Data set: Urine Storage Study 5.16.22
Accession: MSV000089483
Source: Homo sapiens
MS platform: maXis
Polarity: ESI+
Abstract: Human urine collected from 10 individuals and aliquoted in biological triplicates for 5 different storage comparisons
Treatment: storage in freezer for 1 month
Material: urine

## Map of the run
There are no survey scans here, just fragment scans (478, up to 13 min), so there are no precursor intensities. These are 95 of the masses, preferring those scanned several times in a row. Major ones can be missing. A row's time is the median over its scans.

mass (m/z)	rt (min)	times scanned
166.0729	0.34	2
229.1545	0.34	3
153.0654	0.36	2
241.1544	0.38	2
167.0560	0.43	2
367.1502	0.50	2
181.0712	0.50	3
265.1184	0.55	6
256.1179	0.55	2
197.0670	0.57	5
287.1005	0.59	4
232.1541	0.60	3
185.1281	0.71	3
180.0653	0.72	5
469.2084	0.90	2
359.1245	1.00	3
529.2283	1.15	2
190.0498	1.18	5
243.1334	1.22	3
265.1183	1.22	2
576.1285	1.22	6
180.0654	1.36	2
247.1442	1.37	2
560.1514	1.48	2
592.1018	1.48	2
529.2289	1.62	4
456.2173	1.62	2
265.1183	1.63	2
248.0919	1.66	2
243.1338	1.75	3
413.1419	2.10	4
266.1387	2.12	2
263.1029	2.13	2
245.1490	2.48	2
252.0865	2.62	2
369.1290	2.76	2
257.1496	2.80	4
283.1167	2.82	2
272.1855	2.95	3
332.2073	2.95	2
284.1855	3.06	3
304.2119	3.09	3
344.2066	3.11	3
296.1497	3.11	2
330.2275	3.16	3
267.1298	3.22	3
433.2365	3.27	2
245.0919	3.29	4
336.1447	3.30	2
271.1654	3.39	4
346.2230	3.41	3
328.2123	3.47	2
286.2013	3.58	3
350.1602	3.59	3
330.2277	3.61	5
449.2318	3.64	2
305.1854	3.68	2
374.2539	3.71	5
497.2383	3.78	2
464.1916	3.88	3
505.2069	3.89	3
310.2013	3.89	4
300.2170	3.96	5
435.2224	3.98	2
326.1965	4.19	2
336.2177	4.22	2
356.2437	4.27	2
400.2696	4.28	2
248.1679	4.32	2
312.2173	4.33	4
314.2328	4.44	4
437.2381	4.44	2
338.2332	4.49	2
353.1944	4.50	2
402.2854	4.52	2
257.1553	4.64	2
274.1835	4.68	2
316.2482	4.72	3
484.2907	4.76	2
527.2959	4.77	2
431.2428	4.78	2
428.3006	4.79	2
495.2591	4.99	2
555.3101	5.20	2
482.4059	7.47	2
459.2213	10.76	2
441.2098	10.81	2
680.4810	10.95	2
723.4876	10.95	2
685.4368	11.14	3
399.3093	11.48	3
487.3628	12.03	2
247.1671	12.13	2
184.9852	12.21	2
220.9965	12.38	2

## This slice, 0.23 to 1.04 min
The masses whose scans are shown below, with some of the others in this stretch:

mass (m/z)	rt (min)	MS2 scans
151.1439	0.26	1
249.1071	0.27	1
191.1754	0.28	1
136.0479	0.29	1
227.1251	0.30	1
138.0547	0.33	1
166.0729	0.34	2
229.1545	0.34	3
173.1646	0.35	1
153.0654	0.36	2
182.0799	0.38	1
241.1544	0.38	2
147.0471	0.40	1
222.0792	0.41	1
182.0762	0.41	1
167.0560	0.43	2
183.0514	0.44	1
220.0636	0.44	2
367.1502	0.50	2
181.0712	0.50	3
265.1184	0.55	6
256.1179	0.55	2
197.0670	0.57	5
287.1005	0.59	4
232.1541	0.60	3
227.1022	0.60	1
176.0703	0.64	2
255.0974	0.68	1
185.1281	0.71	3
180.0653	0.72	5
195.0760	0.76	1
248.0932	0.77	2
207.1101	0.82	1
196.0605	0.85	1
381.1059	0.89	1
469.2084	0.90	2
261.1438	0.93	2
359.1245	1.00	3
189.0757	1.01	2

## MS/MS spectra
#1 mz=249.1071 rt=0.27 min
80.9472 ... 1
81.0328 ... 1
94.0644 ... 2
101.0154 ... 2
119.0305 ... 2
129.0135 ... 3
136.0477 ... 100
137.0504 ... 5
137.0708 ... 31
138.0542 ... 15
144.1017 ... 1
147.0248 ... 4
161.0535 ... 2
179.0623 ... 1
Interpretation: The ion is C8H14N6NaO2+. Another ion of the same compound would help confirm this. Confidence 0.97.
Peaks: m/z 136.0477 C4H7N3NaO+

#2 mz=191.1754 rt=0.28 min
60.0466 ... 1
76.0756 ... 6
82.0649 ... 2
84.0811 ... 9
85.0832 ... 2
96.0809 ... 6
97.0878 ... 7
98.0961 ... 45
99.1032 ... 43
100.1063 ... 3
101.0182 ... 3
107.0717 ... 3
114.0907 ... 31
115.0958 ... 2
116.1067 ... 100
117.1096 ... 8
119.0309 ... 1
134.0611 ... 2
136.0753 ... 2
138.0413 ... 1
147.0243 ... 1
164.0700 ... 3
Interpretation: The ion is C9H23N2O2+. Another ion of the same compound would help confirm this. Confidence 0.92.
Peaks: m/z 76.0756 C3H10NO+; m/z 84.0811 C5H10N+; m/z 96.0809 C6H10N+; m/z 98.0961 C6H12N+; m/z 114.0907 C6H12NO+; m/z 116.1067 C6H14NO+ loss of C3H9NO

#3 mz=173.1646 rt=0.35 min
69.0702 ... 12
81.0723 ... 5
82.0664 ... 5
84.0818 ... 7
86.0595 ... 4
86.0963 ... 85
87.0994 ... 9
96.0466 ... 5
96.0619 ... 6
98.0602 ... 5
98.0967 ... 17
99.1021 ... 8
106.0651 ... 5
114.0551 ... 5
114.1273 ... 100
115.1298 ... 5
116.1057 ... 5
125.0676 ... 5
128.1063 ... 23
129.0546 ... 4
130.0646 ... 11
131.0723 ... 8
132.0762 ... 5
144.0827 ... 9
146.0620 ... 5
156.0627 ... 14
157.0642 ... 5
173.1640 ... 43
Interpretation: The ion is C9H21N2O+. Confidence 0.99.
Peaks: m/z 69.0702 C5H9+; m/z 86.0595 C4H8NO+ loss of C5H13N; m/z 86.0963 C5H12N+ loss of C4H9NO; m/z 98.0967 C6H12N+ loss of C3H9NO; m/z 114.1273 C7H16N+ loss of C2H5NO; m/z 128.1063 C7H14NO+ loss of C2H7N; m/z 173.1640 C9H21N2O+ precursor

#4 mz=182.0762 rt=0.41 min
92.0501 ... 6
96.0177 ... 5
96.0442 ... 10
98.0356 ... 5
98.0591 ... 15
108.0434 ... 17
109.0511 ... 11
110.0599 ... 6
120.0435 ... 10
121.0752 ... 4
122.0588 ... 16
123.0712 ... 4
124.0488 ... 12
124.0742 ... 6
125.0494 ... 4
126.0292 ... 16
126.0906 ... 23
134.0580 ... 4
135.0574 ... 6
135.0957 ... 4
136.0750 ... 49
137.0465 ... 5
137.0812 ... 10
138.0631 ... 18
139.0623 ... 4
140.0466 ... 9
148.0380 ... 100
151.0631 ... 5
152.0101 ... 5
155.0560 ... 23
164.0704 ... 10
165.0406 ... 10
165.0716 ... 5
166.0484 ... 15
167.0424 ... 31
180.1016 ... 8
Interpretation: Small ions: 126.0906 C7H12NO+.

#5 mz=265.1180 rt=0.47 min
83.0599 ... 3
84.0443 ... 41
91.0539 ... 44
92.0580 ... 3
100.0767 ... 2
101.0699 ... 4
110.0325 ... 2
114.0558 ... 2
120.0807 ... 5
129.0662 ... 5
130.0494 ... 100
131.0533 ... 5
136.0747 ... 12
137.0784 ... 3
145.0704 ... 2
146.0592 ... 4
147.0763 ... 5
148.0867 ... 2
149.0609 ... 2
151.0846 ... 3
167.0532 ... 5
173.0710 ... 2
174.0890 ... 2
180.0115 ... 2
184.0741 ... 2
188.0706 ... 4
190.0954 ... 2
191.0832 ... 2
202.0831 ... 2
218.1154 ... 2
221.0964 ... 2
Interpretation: Phenylacetylglutamine, C13H16N2O4, [M+H]+, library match (level 2). SMILES NC(=O)CCC(NC(=O)Cc1ccccc1)C(=O)O. Belongs to Carboxylic acids and derivatives.
Peaks: m/z 83.0599 C4H7N2+; m/z 84.0443 C4H6NO+; m/z 91.0539 C7H7+ benzyl/tropylium; m/z 101.0699 C4H9N2O+; m/z 129.0662 C5H9N2O2+; m/z 130.0494 C5H8NO3+; m/z 136.0747 C8H10NO+; m/z 147.0763 C5H11N2O3+

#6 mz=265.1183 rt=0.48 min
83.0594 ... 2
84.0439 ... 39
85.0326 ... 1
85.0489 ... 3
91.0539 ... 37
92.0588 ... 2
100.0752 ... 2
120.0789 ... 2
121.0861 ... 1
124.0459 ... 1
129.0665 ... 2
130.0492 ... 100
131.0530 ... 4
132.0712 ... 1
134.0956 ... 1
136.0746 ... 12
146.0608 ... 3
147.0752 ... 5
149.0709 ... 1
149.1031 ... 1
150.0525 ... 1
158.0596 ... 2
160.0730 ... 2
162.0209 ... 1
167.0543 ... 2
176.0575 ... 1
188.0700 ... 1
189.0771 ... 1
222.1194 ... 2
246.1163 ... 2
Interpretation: C13H16N2O4, seen as [M+H]+. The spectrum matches Phenylacetylglutamine, NC(=O)CCC(NC(=O)Cc1ccccc1)C(=O)O (MSI level 2). (Organic acids and derivatives / Carboxylic acids and derivatives).
Peaks: m/z 83.0594 C4H7N2+; m/z 84.0439 C4H6NO+; m/z 91.0539 C7H7+ benzyl/tropylium; m/z 129.0665 C5H9N2O2+; m/z 130.0492 C5H8NO3+; m/z 136.0746 C8H10NO+; m/z 147.0752 C5H11N2O3+

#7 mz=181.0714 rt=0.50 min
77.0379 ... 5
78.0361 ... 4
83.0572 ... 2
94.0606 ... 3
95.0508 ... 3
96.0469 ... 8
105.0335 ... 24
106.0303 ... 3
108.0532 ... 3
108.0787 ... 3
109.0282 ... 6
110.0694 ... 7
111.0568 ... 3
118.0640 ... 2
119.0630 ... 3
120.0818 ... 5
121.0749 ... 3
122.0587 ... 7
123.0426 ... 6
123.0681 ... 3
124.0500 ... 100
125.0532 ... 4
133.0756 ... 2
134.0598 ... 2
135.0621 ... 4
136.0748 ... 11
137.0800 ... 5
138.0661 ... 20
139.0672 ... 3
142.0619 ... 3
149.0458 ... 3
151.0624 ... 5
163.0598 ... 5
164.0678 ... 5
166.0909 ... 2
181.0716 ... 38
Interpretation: C7H9N4O2+; most likely C7H8N4O2 as [M+H]+. No structure assigned. Confidence 0.94.
Peaks: m/z 124.0500 C5H6N3O+ loss of C2H3NO; m/z 136.0748 C6H8N4+•; m/z 138.0661 C6H8N3O+ loss of HNCO; m/z 181.0716 C7H9N4O2+ precursor
Chance of each structure for C7H8N4O2 [M+H]+: 0.11 Theophylline, Cn1c(=O)c2[nH]cnc2n(C)c1=O; 0.07 Paraxanthine, Cn1c(O)nc2ncn(C)c2c1=O; 0.82 other

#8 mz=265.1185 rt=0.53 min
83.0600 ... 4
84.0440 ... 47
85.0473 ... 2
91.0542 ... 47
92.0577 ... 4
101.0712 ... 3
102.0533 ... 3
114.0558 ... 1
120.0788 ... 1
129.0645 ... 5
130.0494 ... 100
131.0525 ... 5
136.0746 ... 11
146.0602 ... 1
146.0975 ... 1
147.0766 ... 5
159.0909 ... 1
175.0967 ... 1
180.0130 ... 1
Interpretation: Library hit: Phenylacetylglutamine; C13H16N2O4; [M+H]+; NC(=O)CCC(NC(=O)Cc1ccccc1)C(=O)O. Belongs to Carboxylic acids and derivatives.
Peaks: m/z 83.0600 C4H7N2+; m/z 84.0440 C4H6NO+; m/z 91.0542 C7H7+ benzyl/tropylium; m/z 101.0712 C4H9N2O+; m/z 130.0494 C5H8NO3+; m/z 136.0746 C8H10NO+; m/z 147.0766 C5H11N2O3+

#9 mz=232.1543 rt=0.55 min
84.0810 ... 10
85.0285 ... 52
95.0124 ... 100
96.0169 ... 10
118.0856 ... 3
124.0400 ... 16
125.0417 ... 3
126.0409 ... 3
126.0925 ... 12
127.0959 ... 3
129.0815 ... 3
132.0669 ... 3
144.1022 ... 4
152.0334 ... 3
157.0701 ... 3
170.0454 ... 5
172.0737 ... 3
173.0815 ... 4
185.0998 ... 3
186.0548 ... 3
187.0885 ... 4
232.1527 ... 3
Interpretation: [M+H]+ of CAR 4:0, C11H21NO4 (rule-based lipid annotation).
Peaks: m/z 84.0810 C5H10N+; m/z 85.0285 C4H5O2+; m/z 95.0124 C5H3O2+; m/z 124.0400 C6H6NO2+; m/z 232.1527 C11H22NO4+ precursor

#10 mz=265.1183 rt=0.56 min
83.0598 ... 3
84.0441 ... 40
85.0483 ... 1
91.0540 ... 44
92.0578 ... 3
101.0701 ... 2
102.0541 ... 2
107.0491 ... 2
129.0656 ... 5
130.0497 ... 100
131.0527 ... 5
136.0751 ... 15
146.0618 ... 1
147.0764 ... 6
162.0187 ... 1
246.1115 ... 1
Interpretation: [M+H]+ of Phenylacetylglutamine (C13H16N2O4); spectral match. c1ccc(CC(=O)NC(CCC(N)=O)C(=O)O)cc1. Belongs to Organic acids and derivatives > Carboxylic acids and derivatives.
Peaks: m/z 83.0598 C4H7N2+; m/z 84.0441 C4H6NO+; m/z 91.0540 C7H7+ benzyl/tropylium; m/z 101.0701 C4H9N2O+; m/z 102.0541 C4H8NO2+; m/z 129.0656 C5H9N2O2+; m/z 130.0497 C5H8NO3+; m/z 136.0751 C8H10NO+; m/z 147.0764 C5H11N2O3+

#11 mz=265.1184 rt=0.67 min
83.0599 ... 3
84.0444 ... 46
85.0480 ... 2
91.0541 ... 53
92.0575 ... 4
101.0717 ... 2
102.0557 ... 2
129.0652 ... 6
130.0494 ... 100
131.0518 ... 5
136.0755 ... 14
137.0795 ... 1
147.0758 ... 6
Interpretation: Level 2: Phenylacetylglutamine | C13H16N2O4 | [M+H]+ | NC(=O)CCC(NC(=O)Cc1ccccc1)C(=O)O. Compound class: Carboxylic acids and derivatives.
Peaks: m/z 83.0599 C4H7N2+; m/z 84.0444 C4H6NO+; m/z 91.0541 C7H7+ benzyl/tropylium; m/z 101.0717 C4H9N2O+; m/z 102.0557 C4H8NO2+; m/z 129.0652 C5H9N2O2+; m/z 130.0494 C5H8NO3+; m/z 136.0755 C8H10NO+; m/z 147.0758 C5H11N2O3+

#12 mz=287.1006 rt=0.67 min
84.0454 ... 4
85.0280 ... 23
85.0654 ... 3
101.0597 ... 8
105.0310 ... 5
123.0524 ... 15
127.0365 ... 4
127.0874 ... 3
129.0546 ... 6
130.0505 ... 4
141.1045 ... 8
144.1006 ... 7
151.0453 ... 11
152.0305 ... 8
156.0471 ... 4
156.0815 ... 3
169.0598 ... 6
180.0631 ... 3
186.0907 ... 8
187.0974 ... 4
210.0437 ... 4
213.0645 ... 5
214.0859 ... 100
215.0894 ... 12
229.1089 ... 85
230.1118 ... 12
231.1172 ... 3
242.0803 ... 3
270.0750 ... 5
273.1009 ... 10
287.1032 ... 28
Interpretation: This mass peaks at the same time as that of scan 5, and together they fit one molecule, C13H16N2O4, as [M+H]+ there and [M+Na]+ here. Best structure, with high confidence: Phenylacetylglutamine, NC(=O)CCC(NC(=O)Cc1ccccc1)C(=O)O (C13H16N2O4, [M+Na]+). Confidence 0.93.
Peaks: m/z 85.0280 C4H5O2+; m/z 101.0597 C5H9O2+; m/z 105.0310 C5H6NaO+; m/z 123.0524 C4H8N2NaO+; m/z 129.0546 C6H9O3+; m/z 130.0505 C5H8NO3+; m/z 169.0598 C7H9N2O3+; m/z 186.0907 C12H12NO+; m/z 213.0645 C12H9N2O2+; m/z 214.0859 C13H12NO2+
Chance of each structure for C13H16N2O4 [M+Na]+: 0.93 Phenylacetylglutamine, NC(=O)CCC(NC(=O)Cc1ccccc1)C(=O)O; 0.07 other

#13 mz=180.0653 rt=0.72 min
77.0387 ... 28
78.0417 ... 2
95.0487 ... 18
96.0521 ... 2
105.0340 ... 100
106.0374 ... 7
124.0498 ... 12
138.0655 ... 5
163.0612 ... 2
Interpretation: The ion is C9H10NO3+. Confidence 1.00. Likely class: Benzene and substituted derivatives.
Peaks: m/z 77.0387 C6H5+; m/z 95.0487 C6H7O+ loss of C3H3NO2; m/z 105.0340 C7H5O+ loss of C2H5NO2

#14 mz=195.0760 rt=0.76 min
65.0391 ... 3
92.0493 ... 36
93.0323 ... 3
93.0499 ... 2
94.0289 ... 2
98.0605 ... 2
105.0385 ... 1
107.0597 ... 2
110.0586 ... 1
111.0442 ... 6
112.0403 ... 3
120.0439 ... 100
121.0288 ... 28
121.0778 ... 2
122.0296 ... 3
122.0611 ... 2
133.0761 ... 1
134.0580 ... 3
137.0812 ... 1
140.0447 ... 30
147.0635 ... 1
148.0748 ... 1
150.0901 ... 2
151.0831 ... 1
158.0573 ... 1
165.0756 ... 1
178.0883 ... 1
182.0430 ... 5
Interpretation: [M+H]+ of C9H10N2O3, probably 4-Aminohippuric acid, Nc1ccc(C(=O)NCC(=O)O)cc1. Confidence 0.79. Likely class: Benzene and substituted derivatives.
Peaks: m/z 92.0493 C6H6N+; m/z 111.0442 C6H7O2+ loss of C3H4N2O; m/z 120.0439 C7H6NO+ loss of C2H5NO2; m/z 121.0288 C7H5O2+ loss of C2H6N2O
Chance of each structure for C9H10N2O3 [M+H]+: 0.79 4-Aminohippuric acid, Nc1ccc(C(=O)NCC(=O)O)cc1; 0.21 other

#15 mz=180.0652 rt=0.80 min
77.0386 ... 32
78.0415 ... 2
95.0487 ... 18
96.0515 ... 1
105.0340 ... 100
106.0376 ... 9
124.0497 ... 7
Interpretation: The ion is C9H10NO3+. Confidence 1.00. Likely class: Benzene and substituted derivatives.
Peaks: m/z 77.0386 C6H5+; m/z 95.0487 C6H7O+ loss of C3H3NO2; m/z 105.0340 C7H5O+ loss of C2H5NO2

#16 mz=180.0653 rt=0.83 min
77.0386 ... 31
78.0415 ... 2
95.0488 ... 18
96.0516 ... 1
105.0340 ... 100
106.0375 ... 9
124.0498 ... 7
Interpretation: The ion is C9H10NO3+. Confidence 1.00. Likely class: Benzene and substituted derivatives.
Peaks: m/z 77.0386 C6H5+; m/z 95.0488 C6H7O+ loss of C3H3NO2; m/z 105.0340 C7H5O+ loss of C2H5NO2

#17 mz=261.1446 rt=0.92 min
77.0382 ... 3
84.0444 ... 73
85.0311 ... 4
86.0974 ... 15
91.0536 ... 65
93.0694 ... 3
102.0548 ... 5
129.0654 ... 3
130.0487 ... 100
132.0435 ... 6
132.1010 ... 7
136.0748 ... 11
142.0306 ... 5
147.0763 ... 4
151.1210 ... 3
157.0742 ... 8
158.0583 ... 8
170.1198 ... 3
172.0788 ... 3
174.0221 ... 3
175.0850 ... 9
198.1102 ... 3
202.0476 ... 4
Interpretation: Ion formula probably C11H21N2O5+. Another ion of the same compound would help confirm this. Confidence 0.71.
Peaks: m/z 84.0444 C4H6NO+; m/z 91.0536 C7H7+; m/z 102.0548 C4H8NO2+; m/z 130.0487 C5H8NO3+; m/z 132.0435 C8H6NO+; m/z 132.1010 C6H14NO2+; m/z 136.0748 C8H10NO+; m/z 147.0763 C5H11N2O3+

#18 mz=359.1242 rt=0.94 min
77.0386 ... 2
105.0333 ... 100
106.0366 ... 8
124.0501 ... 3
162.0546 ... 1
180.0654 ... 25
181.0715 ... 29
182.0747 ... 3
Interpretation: The ion is C18H19N2O6+. Confidence 1.00. Likely class: Benzene and substituted derivatives.
Peaks: m/z 105.0333 C7H5O+; m/z 180.0654 C9H10NO3+

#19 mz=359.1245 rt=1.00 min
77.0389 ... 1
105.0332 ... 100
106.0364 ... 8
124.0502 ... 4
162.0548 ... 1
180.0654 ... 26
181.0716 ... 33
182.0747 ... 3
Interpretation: The ion is C18H19N2O6+. Confidence 1.00. Likely class: Benzene and substituted derivatives.
Peaks: m/z 105.0332 C7H5O+; m/z 180.0654 C9H10NO3+

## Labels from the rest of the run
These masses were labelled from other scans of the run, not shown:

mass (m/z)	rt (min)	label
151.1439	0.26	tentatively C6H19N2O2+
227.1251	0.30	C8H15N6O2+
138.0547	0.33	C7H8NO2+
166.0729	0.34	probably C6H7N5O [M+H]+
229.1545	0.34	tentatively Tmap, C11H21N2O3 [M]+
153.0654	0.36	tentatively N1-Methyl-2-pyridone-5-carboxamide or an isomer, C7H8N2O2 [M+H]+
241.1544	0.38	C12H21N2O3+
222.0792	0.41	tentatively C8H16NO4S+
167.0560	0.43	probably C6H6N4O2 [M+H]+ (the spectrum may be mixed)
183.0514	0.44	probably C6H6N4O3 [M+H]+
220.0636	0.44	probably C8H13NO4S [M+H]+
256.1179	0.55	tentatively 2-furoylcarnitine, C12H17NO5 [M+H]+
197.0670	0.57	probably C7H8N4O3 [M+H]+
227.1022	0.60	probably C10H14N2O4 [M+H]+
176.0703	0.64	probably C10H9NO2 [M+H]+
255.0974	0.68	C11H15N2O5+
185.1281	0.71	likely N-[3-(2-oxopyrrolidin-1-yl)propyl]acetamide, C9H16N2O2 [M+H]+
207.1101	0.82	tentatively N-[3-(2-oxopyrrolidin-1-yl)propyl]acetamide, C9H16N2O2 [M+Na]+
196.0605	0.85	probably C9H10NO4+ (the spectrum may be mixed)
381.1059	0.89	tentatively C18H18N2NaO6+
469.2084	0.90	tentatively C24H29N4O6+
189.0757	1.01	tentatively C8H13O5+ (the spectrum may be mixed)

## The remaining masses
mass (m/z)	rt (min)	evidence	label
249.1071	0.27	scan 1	probably C8H14N6NaO2+
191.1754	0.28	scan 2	probably C9H23N2O2+
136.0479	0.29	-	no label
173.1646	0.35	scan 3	C9H21N2O+
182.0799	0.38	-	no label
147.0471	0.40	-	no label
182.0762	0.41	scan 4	no label
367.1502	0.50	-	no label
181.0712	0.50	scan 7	probably C7H8N4O2 [M+H]+
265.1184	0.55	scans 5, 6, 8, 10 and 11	putatively Phenylacetylglutamine, C13H16N2O4 [M+H]+
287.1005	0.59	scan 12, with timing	probably [M+Na]+ of the molecule that gives 265.1184 (putatively Phenylacetylglutamine)
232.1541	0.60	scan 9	CAR 4:0, C11H21NO4 [M+H]+
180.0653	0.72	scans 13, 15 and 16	C9H10NO3+
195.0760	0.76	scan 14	likely 4-Aminohippuric acid, C9H10N2O3 [M+H]+
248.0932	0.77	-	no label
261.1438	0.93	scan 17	tentatively C11H21N2O5+
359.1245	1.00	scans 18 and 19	C18H19N2O6+

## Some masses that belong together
- At 0.55 min, 2 masses probably come from one molecule, putatively Phenylacetylglutamine (C13H16N2O4): 265.1184 [M+H]+ and 287.1005 [M+Na]+.